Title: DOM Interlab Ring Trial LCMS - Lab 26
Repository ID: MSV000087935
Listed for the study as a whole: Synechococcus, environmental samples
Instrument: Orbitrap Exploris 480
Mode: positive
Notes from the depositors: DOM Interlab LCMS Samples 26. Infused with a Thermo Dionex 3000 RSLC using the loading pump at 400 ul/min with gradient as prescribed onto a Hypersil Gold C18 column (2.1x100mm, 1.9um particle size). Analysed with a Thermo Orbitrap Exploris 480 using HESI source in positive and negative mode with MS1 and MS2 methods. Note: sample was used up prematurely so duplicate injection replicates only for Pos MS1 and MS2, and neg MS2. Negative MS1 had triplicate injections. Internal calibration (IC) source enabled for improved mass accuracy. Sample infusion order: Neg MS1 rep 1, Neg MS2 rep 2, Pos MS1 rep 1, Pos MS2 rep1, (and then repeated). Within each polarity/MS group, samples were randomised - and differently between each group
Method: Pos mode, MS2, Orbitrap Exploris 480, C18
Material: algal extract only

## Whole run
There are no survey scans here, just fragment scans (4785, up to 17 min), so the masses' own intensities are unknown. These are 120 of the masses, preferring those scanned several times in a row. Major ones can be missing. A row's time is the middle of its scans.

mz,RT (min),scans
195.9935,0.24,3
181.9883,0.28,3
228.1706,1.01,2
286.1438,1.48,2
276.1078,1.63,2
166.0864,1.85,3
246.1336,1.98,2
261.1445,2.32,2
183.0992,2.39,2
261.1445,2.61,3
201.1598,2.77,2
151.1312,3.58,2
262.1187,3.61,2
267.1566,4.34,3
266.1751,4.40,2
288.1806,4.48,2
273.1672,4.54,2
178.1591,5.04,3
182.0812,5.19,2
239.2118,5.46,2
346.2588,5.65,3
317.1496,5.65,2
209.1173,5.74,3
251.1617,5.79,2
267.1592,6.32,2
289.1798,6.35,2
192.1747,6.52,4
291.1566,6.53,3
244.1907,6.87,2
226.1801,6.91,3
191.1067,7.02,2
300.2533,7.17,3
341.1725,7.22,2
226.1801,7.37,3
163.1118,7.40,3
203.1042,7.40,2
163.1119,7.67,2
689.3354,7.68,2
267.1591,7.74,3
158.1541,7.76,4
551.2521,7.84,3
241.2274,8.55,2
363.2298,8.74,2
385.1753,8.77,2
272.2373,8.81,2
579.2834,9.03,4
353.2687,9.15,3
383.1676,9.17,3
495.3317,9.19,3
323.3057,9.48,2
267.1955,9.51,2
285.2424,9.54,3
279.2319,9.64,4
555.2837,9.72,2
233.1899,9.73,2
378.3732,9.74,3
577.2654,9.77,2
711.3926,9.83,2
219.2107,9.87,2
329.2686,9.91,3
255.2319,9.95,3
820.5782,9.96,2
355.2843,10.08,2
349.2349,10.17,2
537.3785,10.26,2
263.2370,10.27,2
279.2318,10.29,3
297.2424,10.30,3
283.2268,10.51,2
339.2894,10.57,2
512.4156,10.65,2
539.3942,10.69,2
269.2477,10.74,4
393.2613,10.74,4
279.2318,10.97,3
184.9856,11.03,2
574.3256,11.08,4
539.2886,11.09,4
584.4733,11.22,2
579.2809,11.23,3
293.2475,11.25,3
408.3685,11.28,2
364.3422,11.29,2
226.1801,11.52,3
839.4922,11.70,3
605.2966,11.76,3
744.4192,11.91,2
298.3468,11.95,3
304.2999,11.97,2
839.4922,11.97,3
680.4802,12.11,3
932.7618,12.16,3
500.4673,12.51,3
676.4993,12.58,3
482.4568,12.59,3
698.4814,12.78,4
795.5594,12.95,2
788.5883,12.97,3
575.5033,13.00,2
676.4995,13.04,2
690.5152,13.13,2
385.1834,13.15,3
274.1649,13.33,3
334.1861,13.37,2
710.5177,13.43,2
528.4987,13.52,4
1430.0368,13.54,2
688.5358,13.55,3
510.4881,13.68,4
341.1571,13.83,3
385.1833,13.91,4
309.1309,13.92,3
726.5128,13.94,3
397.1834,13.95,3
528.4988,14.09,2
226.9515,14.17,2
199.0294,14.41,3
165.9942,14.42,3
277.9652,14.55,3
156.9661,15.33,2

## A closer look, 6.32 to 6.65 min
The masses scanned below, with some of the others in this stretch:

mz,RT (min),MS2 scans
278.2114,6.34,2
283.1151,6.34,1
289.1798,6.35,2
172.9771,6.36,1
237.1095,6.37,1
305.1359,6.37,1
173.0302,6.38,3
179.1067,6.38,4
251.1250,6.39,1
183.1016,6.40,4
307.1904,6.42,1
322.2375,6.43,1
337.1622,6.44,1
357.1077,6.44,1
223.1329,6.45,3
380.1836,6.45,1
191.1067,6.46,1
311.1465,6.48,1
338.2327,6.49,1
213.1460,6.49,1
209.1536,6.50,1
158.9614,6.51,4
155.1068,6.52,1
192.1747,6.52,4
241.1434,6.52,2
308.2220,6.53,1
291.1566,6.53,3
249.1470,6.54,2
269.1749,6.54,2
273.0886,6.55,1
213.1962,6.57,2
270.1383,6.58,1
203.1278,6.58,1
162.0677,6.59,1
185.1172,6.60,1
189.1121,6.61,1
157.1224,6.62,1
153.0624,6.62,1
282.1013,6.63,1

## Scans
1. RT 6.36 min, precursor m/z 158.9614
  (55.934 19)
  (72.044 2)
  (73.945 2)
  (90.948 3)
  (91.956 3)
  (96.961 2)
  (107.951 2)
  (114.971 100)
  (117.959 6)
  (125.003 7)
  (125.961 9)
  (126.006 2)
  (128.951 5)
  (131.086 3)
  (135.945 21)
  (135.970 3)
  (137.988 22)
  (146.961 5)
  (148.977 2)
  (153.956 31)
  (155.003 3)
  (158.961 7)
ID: Likely salt cluster ion.

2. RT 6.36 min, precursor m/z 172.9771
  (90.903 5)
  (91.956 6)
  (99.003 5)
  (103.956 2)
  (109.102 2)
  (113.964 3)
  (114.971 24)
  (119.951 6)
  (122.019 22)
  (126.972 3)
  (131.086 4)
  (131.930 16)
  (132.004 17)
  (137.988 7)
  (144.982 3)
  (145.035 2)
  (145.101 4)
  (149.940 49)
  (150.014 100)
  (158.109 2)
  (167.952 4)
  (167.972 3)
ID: Likely inorganic or metal-containing ion.

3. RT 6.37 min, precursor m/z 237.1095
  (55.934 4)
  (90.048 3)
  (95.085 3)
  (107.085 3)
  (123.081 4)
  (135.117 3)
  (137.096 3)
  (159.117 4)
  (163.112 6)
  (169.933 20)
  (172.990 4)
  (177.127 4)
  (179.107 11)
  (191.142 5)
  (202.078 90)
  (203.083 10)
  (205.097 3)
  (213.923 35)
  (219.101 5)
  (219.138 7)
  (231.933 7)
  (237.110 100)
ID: Best ion formula, uncertain: C11H18NaO4+. Another ion of the same compound would help confirm this.

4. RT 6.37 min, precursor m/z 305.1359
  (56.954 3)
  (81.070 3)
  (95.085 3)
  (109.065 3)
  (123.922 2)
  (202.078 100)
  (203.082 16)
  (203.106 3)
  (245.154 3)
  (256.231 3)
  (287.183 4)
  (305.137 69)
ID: Ion formula C15H22NaO5+; adduct and structure open. Another ion of the same compound would help confirm this.

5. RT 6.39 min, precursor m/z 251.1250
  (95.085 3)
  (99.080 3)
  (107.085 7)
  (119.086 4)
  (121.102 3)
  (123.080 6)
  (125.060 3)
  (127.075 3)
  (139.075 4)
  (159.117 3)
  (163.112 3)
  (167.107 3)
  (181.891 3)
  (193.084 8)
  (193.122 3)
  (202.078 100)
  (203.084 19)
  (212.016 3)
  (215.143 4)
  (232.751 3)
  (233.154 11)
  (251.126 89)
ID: Best ion formula, uncertain: C12H20NaO4+. Another ion of the same compound would help confirm this.

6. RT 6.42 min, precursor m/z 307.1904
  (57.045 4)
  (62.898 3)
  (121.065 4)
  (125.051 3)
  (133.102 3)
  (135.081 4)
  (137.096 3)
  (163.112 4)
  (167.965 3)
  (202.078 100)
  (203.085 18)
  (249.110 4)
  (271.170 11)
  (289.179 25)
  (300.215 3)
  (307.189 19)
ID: Best ion formula, uncertain: C18H27O4+. The call may need more than this one scan.

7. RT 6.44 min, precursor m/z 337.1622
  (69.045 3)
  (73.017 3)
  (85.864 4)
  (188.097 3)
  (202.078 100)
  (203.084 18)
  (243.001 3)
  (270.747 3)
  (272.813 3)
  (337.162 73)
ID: Best ion formula, uncertain: C16H26NaO6+. Another ion of the same compound would help confirm this.

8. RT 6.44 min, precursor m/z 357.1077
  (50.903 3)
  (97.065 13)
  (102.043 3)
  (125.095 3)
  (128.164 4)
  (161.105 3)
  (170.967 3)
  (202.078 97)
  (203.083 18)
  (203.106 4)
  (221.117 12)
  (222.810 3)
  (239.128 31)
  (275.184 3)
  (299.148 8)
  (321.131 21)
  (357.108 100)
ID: Neutral losses: HCl to 321.131. Small ions: 97.065 C6H9O+.

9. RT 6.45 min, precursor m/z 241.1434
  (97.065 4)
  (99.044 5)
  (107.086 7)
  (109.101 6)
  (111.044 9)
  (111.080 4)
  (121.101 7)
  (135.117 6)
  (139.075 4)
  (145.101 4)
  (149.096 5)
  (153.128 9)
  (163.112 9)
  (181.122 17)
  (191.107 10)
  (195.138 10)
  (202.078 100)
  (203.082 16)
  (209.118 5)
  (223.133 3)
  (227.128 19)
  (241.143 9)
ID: Ion C13H21O4+, likely [M+H]+ of C13H20O4; structure open. Some main peaks are unassigned, so the spectrum may be mixed.

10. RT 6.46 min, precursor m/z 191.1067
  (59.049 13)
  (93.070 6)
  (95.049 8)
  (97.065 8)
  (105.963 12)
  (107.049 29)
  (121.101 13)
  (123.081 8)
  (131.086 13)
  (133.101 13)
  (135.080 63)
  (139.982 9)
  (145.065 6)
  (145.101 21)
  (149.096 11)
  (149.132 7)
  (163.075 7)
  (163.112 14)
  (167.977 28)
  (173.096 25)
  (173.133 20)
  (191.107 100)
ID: Ion formula C12H15O2+; adduct and structure open.
Ranked candidates for C12H14O2 [M+H]+:
  [(E)-3-phenylprop-2-enyl] propanoate, CCC(=O)OCC=Cc1ccccc1, p=6%
  [4-[(E)-prop-1-enyl]phenyl] propanoate, CC=Cc1ccc(OC(=O)CC)cc1, p=4%
  not listed, p=90%
Peaks:
  59.049 = C3H7O+ (loss of C9H8O)
  93.070 = C7H9+ (loss of C5H6O2)
  95.049 = C6H7O+ (loss of C6H8O)
  97.065 = C6H9O+ (loss of C6H6O)
  107.049 = C7H7O+ (loss of C5H8O)
  121.101 = C9H13+ (loss of C3H2O2)
  123.081 = C8H11O+ (loss of C4H4O)
  131.086 = C10H11+ (loss of C2H4O2)
  133.101 = C10H13+ (loss of C2H2O2)
  135.080 = C9H11O+ (loss of C3H4O)
  145.065 = C10H9O+ (loss of C2H6O)
  145.101 = C11H13+ (loss of CH2O2)
  149.096 = C10H13O+ (loss of C2H2O)
  163.075 = C10H11O2+ (loss of C2H4)
  163.112 = C11H15O+ (loss of CO)
  173.096 = C12H13O+ (loss of H2O)
  191.107 = precursor

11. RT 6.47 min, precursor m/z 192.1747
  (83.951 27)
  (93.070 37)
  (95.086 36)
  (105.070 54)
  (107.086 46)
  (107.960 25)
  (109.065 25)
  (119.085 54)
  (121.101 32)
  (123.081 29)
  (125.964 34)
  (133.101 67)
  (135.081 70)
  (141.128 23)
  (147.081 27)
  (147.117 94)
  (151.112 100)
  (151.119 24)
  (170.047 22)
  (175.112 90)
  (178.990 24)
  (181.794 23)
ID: Best ion formula, uncertain: C13H22N+. The call may need more than this one scan. Some main peaks are unassigned, so the spectrum may be mixed.

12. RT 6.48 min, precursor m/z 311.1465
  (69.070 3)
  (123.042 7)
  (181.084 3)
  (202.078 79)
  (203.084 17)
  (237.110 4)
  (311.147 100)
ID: Best ion formula, uncertain: C14H24NaO6+. The call may need more than this one scan.

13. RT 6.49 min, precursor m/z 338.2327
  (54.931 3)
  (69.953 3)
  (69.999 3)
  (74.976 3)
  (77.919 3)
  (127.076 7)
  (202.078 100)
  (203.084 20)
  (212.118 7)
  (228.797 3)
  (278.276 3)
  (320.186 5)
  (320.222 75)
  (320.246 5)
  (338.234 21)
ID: Neutral losses: H2O to 320.222. Small ions: 127.076 C7H11O2+.

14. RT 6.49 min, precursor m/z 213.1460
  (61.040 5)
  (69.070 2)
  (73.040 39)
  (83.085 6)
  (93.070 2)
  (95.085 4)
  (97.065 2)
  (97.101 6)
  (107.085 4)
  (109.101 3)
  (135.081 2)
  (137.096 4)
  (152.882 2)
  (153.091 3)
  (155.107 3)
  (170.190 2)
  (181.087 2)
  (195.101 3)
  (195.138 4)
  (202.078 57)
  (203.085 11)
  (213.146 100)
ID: Ion formula C10H22NaO3+; adduct and structure open. Another ion of the same compound would help confirm this.

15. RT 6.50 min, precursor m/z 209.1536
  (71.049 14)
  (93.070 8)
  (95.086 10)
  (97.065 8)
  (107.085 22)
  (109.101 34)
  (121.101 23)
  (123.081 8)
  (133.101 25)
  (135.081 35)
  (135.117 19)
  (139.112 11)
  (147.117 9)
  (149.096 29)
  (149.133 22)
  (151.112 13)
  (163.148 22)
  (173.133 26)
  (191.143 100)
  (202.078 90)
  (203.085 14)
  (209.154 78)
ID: Ion C13H21O2+, likely [M+H]+ of C13H20O2; structure open.
Peaks:
  71.049 = C4H7O+ (loss of C9H14O)
  93.070 = C7H9+ (loss of C6H12O2)
  95.086 = C7H11+ (loss of C6H10O2)
  97.065 = C6H9O+ (loss of C7H12O)
  107.085 = C8H11+ (loss of C5H10O2)
  109.101 = C8H13+ (loss of C5H8O2)
  121.101 = C9H13+ (loss of C4H8O2)
  123.081 = C8H11O+ (loss of C5H10O)
  133.101 = C10H13+ (loss of C3H8O2)
  135.081 = C9H11O+ (loss of C4H10O)
  135.117 = C10H15+ (loss of C3H6O2)
  139.112 = C9H15O+ (loss of C4H6O)
  147.117 = C11H15+ (loss of C2H6O2)
  149.096 = C10H13O+ (loss of C3H8O)
  149.133 = C11H17+ (loss of C2H4O2)
  151.112 = C10H15O+ (loss of C3H6O)
  163.148 = C12H19+ (loss of CH2O2)
  173.133 = C13H17+ (loss of 2 H2O)
  191.143 = C13H19O+ (loss of H2O)
  209.154 = precursor

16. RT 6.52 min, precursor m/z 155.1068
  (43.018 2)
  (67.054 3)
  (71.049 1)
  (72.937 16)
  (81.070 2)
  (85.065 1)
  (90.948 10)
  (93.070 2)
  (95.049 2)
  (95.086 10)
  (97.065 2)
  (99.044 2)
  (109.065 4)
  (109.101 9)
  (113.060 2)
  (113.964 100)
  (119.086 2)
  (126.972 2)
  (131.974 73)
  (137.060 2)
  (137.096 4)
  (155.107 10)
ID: Ion C9H15O2+, likely [M+H]+ of C9H14O2; structure open. Some main peaks are unassigned, so the spectrum may be mixed.

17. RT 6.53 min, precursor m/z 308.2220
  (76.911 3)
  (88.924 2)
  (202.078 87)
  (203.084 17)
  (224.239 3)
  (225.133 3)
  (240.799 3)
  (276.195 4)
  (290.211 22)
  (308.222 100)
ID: Best ion formula, uncertain: C18H30NO3+.

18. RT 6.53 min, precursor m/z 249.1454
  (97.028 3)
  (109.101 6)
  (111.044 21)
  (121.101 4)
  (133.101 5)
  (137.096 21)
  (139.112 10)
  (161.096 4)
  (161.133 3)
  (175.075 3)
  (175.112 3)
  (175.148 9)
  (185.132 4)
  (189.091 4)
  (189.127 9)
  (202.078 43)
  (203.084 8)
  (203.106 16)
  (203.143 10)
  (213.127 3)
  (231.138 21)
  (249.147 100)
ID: Small ions: 139.112 C9H15O+, 137.096 C9H13O+, 121.101 C9H13+, 111.044 C6H7O2+, 109.101 C8H13+, 97.028 C5H5O2+.

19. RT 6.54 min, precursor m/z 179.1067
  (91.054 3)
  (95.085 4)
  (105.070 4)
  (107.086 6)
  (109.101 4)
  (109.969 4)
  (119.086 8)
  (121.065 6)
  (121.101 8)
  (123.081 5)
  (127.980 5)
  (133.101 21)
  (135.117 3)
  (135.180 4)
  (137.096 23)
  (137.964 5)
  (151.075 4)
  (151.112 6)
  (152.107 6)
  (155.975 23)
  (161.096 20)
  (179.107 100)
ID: Ion formula C11H15O2+; adduct and structure open.
Peaks:
  91.054 = C7H7+ (loss of C4H8O2)
  95.085 = C7H11+ (loss of C4H4O2)
  105.070 = C8H9+ (loss of C3H6O2)
  107.086 = C8H11+ (loss of C3H4O2)
  109.101 = C8H13+ (loss of C3H2O2)
  119.086 = C9H11+ (loss of C2H4O2)
  121.065 = C8H9O+ (loss of C3H6O)
  121.101 = C9H13+ (loss of C2H2O2)
  123.081 = C8H11O+ (loss of C3H4O)
  133.101 = C10H13+ (loss of CH2O2)
  135.117 = C10H15+ (loss of CO2)
  137.096 = C9H13O+ (loss of C2H2O)
  151.075 = C9H11O2+ (loss of C2H4)
  151.112 = C10H15O+ (loss of CO)
  161.096 = C11H13O+ (loss of H2O)
  179.107 = precursor

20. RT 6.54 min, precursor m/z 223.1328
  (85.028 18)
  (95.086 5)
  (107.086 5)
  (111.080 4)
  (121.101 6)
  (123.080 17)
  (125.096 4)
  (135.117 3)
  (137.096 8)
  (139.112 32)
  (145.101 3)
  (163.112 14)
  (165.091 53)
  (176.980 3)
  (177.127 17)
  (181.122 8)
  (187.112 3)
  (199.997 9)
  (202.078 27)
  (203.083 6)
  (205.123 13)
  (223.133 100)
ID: Ion C13H19O3+, likely [M+H]+ of C13H18O3; structure open.
Peaks:
  85.028 = C4H5O2+ (loss of C9H14O)
  95.086 = C7H11+ (loss of C6H8O3)
  107.086 = C8H11+ (loss of C5H8O3)
  111.080 = C7H11O+ (loss of C6H8O2)
  121.101 = C9H13+ (loss of C4H6O3)
  123.080 = C8H11O+ (loss of C5H8O2)
  125.096 = C8H13O+ (loss of C5H6O2)
  135.117 = C10H15+ (loss of C3H4O3)
  137.096 = C9H13O+ (loss of C4H6O2)
  139.112 = C9H15O+ (loss of C4H4O2)
  145.101 = C11H13+ (loss of C2H6O3)
  163.112 = C11H15O+ (loss of C2H4O2)
  165.091 = C10H13O2+ (loss of C3H6O)
  177.127 = C12H17O+ (loss of CH2O2)
  181.122 = C11H17O2+ (loss of C2H2O)
  187.112 = C13H15O+ (loss of 2 H2O)
  205.123 = C13H17O2+ (loss of H2O)
  223.133 = precursor

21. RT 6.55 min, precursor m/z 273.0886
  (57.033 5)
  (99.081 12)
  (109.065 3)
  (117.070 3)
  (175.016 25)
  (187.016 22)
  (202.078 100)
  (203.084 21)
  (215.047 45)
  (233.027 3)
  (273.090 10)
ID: Best ion formula, uncertain: C14H18KO3+. Another ion of the same compound would help confirm this.
Peaks:
  57.033 = C3H5O+
  99.081 = C6H11O+ (loss of C8H7KO2)
  175.016 = C8H8KO2+ (loss of C6H10O)
  187.016 = C9H8KO2+ (loss of C5H10O)
  215.047 = C11H12KO2+ (loss of C3H6O)
  273.090 = precursor

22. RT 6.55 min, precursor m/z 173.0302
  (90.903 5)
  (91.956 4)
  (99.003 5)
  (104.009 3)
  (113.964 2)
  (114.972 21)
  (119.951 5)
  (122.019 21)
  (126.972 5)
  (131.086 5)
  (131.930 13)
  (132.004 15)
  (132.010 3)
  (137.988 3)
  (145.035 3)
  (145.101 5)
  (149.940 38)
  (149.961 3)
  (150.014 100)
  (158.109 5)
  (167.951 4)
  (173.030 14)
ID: Likely inorganic or metal-containing ion. A better scan would help confirm this.

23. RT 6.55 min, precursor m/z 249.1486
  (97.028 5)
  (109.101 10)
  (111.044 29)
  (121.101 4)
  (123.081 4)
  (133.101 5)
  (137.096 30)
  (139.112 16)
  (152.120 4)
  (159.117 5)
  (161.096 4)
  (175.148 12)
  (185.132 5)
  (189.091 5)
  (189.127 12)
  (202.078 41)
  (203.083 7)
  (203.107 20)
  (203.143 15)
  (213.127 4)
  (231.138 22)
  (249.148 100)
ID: Ion C15H21O3+, likely [M+H]+ of C15H20O3; structure open.
Peaks:
  97.028 = C5H5O2+ (loss of C10H16O)
  109.101 = C8H13+ (loss of C7H8O3)
  111.044 = C6H7O2+ (loss of C9H14O)
  121.101 = C9H13+ (loss of C6H8O3)
  123.081 = C8H11O+ (loss of C7H10O2)
  133.101 = C10H13+ (loss of C5H8O3)
  137.096 = C9H13O+ (loss of C6H8O2)
  139.112 = C9H15O+ (loss of C6H6O2)
  159.117 = C12H15+ (loss of C3H6O3)
  161.096 = C11H13O+ (loss of C4H8O2)
  175.148 = C13H19+ (loss of C2H2O3)
  185.132 = C14H17+ (loss of CH2O2 + H2O)
  189.091 = C12H13O2+ (loss of C3H8O)
  189.127 = C13H17O+ (loss of C2H4O2)
  203.107 = C13H15O2+ (loss of C2H6O)
  203.143 = C14H19O+ (loss of CH2O2)
  213.127 = C15H17O+ (loss of 2 H2O)
  231.138 = C15H19O2+ (loss of H2O)
  249.148 = precursor

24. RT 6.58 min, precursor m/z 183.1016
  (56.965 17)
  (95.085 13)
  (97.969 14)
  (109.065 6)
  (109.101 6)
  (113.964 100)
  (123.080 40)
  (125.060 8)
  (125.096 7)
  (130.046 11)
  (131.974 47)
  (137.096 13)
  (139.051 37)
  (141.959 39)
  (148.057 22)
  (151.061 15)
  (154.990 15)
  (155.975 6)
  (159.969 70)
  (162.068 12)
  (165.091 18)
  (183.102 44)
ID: Ion formula C10H15O3+; adduct and structure open. A better scan would help confirm this. Some main peaks are unassigned, so the spectrum may be mixed.

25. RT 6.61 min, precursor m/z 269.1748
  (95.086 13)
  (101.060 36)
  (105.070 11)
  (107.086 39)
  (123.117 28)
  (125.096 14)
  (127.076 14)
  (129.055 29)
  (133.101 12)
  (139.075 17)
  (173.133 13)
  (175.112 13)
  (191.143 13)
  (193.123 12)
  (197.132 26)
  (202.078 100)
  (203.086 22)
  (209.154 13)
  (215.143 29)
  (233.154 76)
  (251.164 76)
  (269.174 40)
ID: Ion formula C15H25O4+; adduct and structure open.
Peaks:
  95.086 = C7H11+ (loss of C8H14O4)
  101.060 = C5H9O2+ (loss of C10H16O2)
  105.070 = C8H9+ (loss of C7H16O4)
  107.086 = C8H11+ (loss of C7H14O4)
  123.117 = C9H15+ (loss of C6H10O4)
  125.096 = C8H13O+ (loss of C7H12O3)
  127.076 = C7H11O2+ (loss of C8H14O2)
  129.055 = C6H9O3+ (loss of C9H16O)
  133.101 = C10H13+ (loss of C5H12O4)
  139.075 = C8H11O2+ (loss of C7H14O2)
  173.133 = C13H17+
  175.112 = C12H15O+
  191.143 = C13H19O+ (loss of C2H6O3)
  193.123 = C12H17O2+ (loss of C3H8O2)
  197.132 = C15H17+
  209.154 = C13H21O2+ (loss of C2H4O2)
  215.143 = C15H19O+ (loss of 3 H2O)
  233.154 = C15H21O2+ (loss of 2 H2O)
  251.164 = C15H23O3+ (loss of H2O)
  269.174 = precursor

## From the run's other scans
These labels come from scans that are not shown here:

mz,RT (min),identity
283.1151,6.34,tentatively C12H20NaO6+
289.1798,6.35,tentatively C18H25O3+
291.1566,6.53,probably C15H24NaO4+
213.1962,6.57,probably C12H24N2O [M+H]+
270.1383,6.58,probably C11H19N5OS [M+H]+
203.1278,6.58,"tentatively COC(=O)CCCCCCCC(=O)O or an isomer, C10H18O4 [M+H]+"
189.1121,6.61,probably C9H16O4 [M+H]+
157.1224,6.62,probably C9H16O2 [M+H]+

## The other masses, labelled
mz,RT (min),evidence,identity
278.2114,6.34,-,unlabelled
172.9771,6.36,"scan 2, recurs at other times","probably an inorganic or metal-containing ion (perhaps background, or a peak's tail)"
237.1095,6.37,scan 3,tentatively C11H18NaO4+
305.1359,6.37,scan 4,probably C15H22NaO5+
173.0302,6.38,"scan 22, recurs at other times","probably an inorganic or metal-containing ion (perhaps background, or a peak's tail)"
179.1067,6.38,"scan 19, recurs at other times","C11H15O2+ (perhaps background, or a peak's tail)"
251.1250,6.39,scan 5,tentatively C12H20NaO4+
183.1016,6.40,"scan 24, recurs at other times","probably C10H15O3+ (the spectrum may be mixed) (perhaps background, or a peak's tail)"
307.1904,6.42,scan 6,tentatively C18H27O4+
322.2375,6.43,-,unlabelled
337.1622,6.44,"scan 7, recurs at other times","tentatively C16H26NaO6+ (perhaps background, or a peak's tail)"
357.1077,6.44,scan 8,unlabelled
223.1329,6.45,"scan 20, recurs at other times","probably C13H18O3 [M+H]+ (perhaps background, or a peak's tail)"
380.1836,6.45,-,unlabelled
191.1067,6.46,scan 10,C12H15O2+
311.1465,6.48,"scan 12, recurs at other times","tentatively C14H24NaO6+ (perhaps background, or a peak's tail)"
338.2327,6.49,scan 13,unlabelled
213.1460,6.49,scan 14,probably C10H22NaO3+
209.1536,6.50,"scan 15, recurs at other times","probably C13H20O2 [M+H]+ (perhaps background, or a peak's tail)"
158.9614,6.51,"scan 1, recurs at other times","probably a salt cluster ion (perhaps background, or a peak's tail)"
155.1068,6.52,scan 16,probably C9H14O2 [M+H]+ (the spectrum may be mixed)
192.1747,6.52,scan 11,tentatively C13H22N+ (the spectrum may be mixed)
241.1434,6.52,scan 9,probably C13H20O4 [M+H]+ (the spectrum may be mixed)
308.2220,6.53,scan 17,tentatively C18H30NO3+
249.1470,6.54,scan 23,probably C15H20O3 [M+H]+
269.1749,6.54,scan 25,C15H25O4+
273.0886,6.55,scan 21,tentatively C14H18KO3+
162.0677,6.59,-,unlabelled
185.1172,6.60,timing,probably [M+H-H2O]+ of the molecule that gives 203.1278 (tentatively COC(=O)CCCCCCCC(=O)O or an isomer)
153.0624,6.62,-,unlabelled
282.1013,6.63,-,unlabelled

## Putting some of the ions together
- At 6.58 min, 2 masses probably come from one molecule, tentatively COC(=O)CCCCCCCC(=O)O or an isomer (C10H18O4): 203.1278 [M+H]+ and 185.1172 [M+H-H2O]+.